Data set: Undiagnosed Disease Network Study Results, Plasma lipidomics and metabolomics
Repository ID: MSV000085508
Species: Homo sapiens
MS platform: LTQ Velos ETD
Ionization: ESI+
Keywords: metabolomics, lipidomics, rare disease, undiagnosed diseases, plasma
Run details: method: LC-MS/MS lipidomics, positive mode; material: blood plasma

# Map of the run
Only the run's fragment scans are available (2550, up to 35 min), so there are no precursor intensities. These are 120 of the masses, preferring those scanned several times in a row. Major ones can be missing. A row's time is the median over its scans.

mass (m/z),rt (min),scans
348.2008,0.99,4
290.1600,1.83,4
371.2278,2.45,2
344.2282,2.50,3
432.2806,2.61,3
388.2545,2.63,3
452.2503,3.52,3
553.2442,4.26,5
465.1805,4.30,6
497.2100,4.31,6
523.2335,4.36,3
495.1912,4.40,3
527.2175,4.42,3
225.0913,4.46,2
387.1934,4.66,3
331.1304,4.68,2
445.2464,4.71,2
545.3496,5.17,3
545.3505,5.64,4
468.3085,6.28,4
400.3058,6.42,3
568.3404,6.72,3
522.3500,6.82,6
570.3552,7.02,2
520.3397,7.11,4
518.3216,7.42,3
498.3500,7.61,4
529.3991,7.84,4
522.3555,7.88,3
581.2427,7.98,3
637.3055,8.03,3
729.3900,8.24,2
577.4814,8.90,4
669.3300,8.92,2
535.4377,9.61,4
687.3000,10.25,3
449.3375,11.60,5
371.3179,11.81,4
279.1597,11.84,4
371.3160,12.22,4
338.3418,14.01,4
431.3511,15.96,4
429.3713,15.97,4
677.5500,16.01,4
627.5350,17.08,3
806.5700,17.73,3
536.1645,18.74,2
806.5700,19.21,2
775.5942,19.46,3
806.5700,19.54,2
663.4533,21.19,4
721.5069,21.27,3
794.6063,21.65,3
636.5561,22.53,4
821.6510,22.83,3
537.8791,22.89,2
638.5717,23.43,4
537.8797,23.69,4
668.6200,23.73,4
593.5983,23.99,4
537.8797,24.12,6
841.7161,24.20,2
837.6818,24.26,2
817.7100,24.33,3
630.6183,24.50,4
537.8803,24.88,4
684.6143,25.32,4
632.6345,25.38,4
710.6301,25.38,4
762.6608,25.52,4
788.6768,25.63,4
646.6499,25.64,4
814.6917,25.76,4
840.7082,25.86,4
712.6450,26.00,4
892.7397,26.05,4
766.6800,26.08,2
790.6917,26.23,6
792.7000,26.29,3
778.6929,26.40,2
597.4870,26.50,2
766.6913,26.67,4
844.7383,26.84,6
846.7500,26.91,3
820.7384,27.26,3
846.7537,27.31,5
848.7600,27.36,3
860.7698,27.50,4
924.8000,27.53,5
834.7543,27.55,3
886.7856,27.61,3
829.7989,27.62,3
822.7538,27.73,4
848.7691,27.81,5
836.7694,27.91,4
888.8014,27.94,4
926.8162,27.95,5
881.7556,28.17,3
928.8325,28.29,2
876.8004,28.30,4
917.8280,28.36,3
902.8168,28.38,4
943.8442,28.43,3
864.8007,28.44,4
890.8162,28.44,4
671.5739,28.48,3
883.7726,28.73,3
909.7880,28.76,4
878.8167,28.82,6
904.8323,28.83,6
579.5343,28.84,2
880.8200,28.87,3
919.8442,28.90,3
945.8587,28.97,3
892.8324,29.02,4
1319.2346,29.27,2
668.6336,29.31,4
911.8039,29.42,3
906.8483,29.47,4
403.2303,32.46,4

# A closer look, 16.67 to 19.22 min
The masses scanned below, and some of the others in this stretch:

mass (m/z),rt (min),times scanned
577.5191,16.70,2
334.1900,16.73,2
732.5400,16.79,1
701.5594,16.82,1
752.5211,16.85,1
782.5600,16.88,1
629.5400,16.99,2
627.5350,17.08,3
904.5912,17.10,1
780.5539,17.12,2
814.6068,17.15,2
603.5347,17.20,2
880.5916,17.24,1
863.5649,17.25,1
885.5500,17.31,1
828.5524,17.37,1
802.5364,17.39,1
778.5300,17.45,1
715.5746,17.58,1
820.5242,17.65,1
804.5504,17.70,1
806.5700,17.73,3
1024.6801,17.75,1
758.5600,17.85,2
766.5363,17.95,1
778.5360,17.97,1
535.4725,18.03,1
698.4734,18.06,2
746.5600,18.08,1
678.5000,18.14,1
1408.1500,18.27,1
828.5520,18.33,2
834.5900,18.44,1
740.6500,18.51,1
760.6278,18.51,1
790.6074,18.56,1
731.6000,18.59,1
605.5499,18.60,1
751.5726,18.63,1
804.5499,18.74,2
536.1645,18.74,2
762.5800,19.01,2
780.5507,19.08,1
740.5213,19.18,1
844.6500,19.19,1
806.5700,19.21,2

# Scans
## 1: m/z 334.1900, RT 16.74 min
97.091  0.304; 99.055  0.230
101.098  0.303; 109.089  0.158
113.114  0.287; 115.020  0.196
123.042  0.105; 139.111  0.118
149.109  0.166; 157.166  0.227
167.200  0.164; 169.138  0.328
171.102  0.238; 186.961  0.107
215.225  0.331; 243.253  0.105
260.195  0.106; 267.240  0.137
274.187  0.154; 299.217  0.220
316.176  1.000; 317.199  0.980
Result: Low-mass fragments fit 171.102 C9H15O3+, 99.055 C4H7N2O+.

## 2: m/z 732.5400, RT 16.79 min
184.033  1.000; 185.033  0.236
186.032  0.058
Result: Tentative composition C40H77NO8P+. The selected precursor is its M+2 isotope peak.

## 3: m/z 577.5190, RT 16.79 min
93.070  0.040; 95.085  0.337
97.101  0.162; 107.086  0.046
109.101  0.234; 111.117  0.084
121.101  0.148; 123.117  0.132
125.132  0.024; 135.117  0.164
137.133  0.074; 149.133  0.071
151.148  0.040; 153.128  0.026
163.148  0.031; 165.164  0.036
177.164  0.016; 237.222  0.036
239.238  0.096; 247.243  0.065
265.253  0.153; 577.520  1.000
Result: Ion formula C37H69O4+; adduct and structure open. Class: Glycerolipids.
Fragment ions: 93.070 = C7H9+; 95.085 = C7H11+; 97.101 = C7H13+; 107.086 = C8H11+; 109.101 = C8H13+; 111.117 = C8H15+; 121.101 = C9H13+; 123.117 = C9H15+; 125.132 = C9H17+; 135.117 = C10H15+; 137.133 = C10H17+; 149.133 = C11H17+; 151.148 = C11H19+; 153.128 = C10H17O+; 163.148 = C12H19+; 165.164 = C12H21+; 177.164 = C13H21+; 237.222 = C16H29O+; 239.238 = C16H31O+; 247.243 = C18H31+; 265.253 = C18H33O+; 577.520 = precursor

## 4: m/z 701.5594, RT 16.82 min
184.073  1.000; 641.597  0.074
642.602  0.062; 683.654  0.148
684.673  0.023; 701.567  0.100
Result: Fragments are those of a sphingomyelin. Mass fits SM 34:2;O2, C39H77N2O6P, as [M+H]+.
Fragment ions: 184.073 = C5H15NO4P+; 701.567 = precursor

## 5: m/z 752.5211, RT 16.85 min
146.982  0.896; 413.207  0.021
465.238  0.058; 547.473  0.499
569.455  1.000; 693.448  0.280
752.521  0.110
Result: Ion C40H76NNaO8P+, likely [M+Na]+ of C40H76NO8P; structure open.
Fragment ions: 146.982 = C2H5NaO4P+; 465.238 = C23H39NaO6P+; 693.448 = C37H67NaO8P+ (loss of C3H9N); 752.521 = precursor

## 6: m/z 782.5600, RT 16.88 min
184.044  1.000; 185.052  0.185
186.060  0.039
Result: Tentative composition C44H79NO8P+. The selected precursor is its M+2 isotope peak.

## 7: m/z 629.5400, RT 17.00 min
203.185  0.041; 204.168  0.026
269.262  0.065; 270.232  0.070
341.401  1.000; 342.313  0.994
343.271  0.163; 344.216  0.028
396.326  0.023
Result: Tentative composition C41H71O4+. The selected precursor is its M+2 isotope peak.

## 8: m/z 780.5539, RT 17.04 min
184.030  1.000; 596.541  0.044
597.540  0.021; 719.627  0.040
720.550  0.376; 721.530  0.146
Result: Tentatively the lipid PC 36:5 (C44H78NO8P, [M+H]+).
Fragment ions: 596.541 = C40H70NO2+

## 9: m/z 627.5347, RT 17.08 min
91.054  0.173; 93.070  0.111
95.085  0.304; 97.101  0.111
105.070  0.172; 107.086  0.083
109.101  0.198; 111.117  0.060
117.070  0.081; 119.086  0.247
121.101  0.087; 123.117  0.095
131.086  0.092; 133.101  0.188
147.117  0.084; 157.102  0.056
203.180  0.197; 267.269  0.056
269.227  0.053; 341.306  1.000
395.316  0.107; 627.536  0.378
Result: Tentative composition C41H71O4+.
Fragment ions: 91.054 = C7H7+; 93.070 = C7H9+; 95.085 = C7H11+; 97.101 = C7H13+; 105.070 = C8H9+; 107.086 = C8H11+; 109.101 = C8H13+; 111.117 = C8H15+; 117.070 = C9H9+; 119.086 = C9H11+; 121.101 = C9H13+; 123.117 = C9H15+; 131.086 = C10H11+; 133.101 = C10H13+; 147.117 = C11H15+; 157.102 = C12H13+; 203.180 = C15H23+; 267.269 = C18H35O+; 269.227 = C20H29+; 341.306 = C21H41O3+; 395.316 = C24H43O4+; 627.536 = precursor

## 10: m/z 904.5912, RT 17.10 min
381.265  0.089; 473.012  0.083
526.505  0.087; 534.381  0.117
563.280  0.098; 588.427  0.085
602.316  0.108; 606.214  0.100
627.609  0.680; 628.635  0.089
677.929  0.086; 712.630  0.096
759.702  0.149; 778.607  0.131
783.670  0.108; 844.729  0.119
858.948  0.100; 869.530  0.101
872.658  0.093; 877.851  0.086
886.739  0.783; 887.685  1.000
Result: Tentative composition C47H87NO13P+.

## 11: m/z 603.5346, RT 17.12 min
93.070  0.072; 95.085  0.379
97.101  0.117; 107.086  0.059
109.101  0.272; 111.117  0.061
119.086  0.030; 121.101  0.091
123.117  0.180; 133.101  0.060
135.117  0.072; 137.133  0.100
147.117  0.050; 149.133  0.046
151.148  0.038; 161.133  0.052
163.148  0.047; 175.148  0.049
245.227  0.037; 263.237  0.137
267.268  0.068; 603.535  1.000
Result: Ion C39H71O4+, likely [M+H-H2O]+ of C39H72O5; structure open.
Fragment ions: 93.070 = C7H9+; 95.085 = C7H11+; 97.101 = C7H13+; 107.086 = C8H11+; 109.101 = C8H13+; 111.117 = C8H15+; 119.086 = C9H11+; 121.101 = C9H13+; 123.117 = C9H15+; 133.101 = C10H13+; 135.117 = C10H15+; 137.133 = C10H17+; 147.117 = C11H15+; 149.133 = C11H17+; 151.148 = C11H19+; 161.133 = C12H17+; 163.148 = C12H19+; 175.148 = C13H19+; 245.227 = C18H29+; 263.237 = C18H31O+; 267.268 = C18H35O+; 603.535 = precursor

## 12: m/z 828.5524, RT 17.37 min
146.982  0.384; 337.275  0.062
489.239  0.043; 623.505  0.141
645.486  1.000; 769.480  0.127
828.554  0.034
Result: Ion C46H80NNaO8P+, likely [M+Na]+ of C46H80NO8P; structure open.
Fragment ions: 146.982 = C2H5NaO4P+; 337.275 = C21H37O3+; 769.480 = C43H71NaO8P+ (loss of C3H9N); 828.554 = precursor

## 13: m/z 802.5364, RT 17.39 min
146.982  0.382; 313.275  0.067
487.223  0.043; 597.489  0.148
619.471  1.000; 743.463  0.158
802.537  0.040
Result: Ion C44H78NNaO8P+, likely [M+Na]+ of C44H78NO8P; structure open. Class: Glycerophospholipids.
Fragment ions: 146.982 = C2H5NaO4P+; 313.275 = C19H37O3+; 487.223 = C25H37NaO6P+; 743.463 = C41H69NaO8P+ (loss of C3H9N); 802.537 = precursor

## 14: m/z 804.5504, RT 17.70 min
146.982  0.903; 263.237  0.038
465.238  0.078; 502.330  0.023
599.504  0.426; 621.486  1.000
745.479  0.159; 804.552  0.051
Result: Ion C44H80NNaO8P+, likely [M+Na]+ of C44H80NO8P; structure open. Class: Glycerophospholipids.
Fragment ions: 146.982 = C2H5NaO4P+; 745.479 = C41H71NaO8P+ (loss of C3H9N); 804.552 = precursor

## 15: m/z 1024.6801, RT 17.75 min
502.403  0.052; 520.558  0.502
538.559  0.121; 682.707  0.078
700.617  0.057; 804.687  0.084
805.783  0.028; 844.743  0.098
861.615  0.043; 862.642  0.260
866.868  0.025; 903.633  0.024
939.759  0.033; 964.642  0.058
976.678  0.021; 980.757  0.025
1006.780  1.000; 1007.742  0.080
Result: Tentative composition C52H98NO18+. This scan alone may not settle the call. Much of the strong signal is not assigned to this ion.

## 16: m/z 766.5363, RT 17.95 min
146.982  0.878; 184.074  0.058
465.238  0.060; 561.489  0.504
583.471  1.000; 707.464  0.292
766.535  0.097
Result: Ion C41H78NNaO8P+, likely [M+Na]+ of C41H78NO8P; structure open. Class: Glycerophospholipids.
Fragment ions: 146.982 = C2H5NaO4P+; 465.238 = C23H39NaO6P+; 707.464 = C38H69NaO8P+ (loss of C3H9N); 766.535 = precursor

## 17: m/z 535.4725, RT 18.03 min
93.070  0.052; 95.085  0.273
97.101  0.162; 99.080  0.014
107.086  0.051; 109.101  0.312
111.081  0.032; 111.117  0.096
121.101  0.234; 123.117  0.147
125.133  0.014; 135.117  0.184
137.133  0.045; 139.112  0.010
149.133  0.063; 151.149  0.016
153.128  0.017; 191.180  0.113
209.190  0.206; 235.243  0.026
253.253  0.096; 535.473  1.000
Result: Ion formula C34H63O4+; adduct and structure open. Class: Glycerolipids.
Fragment ions: 93.070 = C7H9+; 95.085 = C7H11+; 97.101 = C7H13+; 99.080 = C6H11O+; 107.086 = C8H11+; 109.101 = C8H13+; 111.081 = C7H11O+; 111.117 = C8H15+; 121.101 = C9H13+; 123.117 = C9H15+; 125.133 = C9H17+; 135.117 = C10H15+; 137.133 = C10H17+; 149.133 = C11H17+; 151.149 = C11H19+; 153.128 = C10H17O+; 191.180 = C14H23+; 209.190 = C14H25O+; 235.243 = C17H31+; 253.253 = C17H33O+; 535.473 = precursor

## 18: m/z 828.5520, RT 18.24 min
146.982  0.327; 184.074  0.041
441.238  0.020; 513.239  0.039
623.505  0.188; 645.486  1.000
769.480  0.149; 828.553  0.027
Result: Ion C46H80NNaO8P+, likely [M+Na]+ of C46H80NO8P; structure open.
Fragment ions: 146.982 = C2H5NaO4P+; 769.480 = C43H71NaO8P+ (loss of C3H9N); 828.553 = precursor

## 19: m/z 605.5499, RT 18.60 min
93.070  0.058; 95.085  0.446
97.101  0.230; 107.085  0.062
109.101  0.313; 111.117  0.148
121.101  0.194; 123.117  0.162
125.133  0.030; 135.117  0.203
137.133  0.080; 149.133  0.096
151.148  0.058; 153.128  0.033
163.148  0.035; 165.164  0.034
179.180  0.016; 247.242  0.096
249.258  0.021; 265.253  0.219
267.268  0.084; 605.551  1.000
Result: Ion C39H73O4+, likely [M+H-H2O]+ of C39H74O5; structure open. Class: Glycerolipids.
Fragment ions: 93.070 = C7H9+; 95.085 = C7H11+; 97.101 = C7H13+; 107.085 = C8H11+; 109.101 = C8H13+; 111.117 = C8H15+; 121.101 = C9H13+; 123.117 = C9H15+; 125.133 = C9H17+; 135.117 = C10H15+; 137.133 = C10H17+; 149.133 = C11H17+; 151.148 = C11H19+; 153.128 = C10H17O+; 163.148 = C12H19+; 165.164 = C12H21+; 247.242 = C18H31+; 249.258 = C18H33+; 265.253 = C18H33O+; 267.268 = C18H35O+; 605.551 = precursor

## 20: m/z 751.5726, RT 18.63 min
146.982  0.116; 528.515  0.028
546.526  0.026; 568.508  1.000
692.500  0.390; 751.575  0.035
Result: Lipid SM 36:2;O2 (C41H81N2O6P, [M+Na]+); chains and positions are not fixed.
Fragment ions: 146.982 = C2H5NaO4P+; 692.500 = C38H72NNaO6P+ (loss of C3H9N); 751.575 = precursor

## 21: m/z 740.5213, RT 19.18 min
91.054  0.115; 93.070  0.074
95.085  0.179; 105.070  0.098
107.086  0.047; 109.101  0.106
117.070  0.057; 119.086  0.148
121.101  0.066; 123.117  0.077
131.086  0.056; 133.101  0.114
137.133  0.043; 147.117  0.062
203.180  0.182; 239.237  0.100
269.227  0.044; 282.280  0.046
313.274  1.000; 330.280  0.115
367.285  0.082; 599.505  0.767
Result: PE 36:4, C41H74NO8P, [M+H]+; phosphatidylethanolamine by its class-specific fragments.
Fragment ions: 91.054 = C7H7+; 93.070 = C7H9+; 95.085 = C7H11+; 105.070 = C8H9+; 107.086 = C8H11+; 109.101 = C8H13+; 117.070 = C9H9+; 119.086 = C9H11+; 121.101 = C9H13+; 123.117 = C9H15+; 131.086 = C10H11+; 133.101 = C10H13+; 137.133 = C10H17+; 147.117 = C11H15+; 203.180 = C15H23+; 239.237 = C16H31O+; 269.227 = C20H29+; 282.280 = C18H36NO+; 313.274 = C19H37O3+; 330.280 = C22H36NO+; 367.285 = C22H39O4+; 599.505 = C39H67O4+

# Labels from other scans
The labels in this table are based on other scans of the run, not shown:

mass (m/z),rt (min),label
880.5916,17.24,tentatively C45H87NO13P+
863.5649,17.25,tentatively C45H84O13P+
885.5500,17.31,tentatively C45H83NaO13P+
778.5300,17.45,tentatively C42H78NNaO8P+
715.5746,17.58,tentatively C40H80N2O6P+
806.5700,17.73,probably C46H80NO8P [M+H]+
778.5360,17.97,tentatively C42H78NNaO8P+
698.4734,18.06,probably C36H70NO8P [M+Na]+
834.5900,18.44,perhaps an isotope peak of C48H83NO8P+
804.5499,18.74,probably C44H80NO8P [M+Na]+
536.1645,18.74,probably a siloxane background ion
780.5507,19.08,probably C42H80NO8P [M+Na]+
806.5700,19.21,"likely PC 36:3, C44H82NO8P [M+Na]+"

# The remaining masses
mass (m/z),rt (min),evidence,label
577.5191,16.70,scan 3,C37H69O4+
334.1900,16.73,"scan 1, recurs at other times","no label (perhaps background, or a peak's tail)"
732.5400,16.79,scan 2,perhaps an isotope peak of C40H77NO8P+
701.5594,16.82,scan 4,"SM 34:2;O2, C39H77N2O6P [M+H]+"
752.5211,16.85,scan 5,probably C40H76NO8P [M+Na]+
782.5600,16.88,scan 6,perhaps an isotope peak of C44H79NO8P+
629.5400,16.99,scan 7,perhaps an isotope peak of C41H71O4+
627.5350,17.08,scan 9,tentatively C41H71O4+
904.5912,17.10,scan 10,tentatively C47H87NO13P+
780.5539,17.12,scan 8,"tentatively PC 36:5, C44H78NO8P [M+H]+"
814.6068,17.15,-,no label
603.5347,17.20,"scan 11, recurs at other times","probably C39H72O5 [M+H-H2O]+ (perhaps background, or a peak's tail)"
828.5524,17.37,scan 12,probably C46H80NO8P [M+Na]+
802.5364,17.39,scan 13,probably C44H78NO8P [M+Na]+
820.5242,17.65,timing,probably [M+K]+ of the molecule that gives 804.5504 (C44H80NO8P)
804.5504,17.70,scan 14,probably C44H80NO8P [M+Na]+
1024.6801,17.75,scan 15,tentatively C52H98NO18+ (the spectrum may be mixed)
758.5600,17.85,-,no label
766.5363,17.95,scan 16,probably C41H78NO8P [M+Na]+
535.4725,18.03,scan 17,C34H63O4+
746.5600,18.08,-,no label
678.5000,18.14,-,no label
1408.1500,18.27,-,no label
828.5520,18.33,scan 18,probably C46H80NO8P [M+Na]+
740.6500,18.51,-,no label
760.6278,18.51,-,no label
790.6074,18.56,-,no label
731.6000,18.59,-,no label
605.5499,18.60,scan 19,probably C39H74O5 [M+H-H2O]+
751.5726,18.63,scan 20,"SM 36:2;O2, C41H81N2O6P [M+Na]+"
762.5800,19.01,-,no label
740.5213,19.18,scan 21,"PE 36:4, C41H74NO8P [M+H]+"
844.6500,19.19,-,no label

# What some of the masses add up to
- At 17.70 min, 2 masses probably come from one molecule, C44H80NO8P: 804.5504 [M+Na]+ and 820.5242 [M+K]+.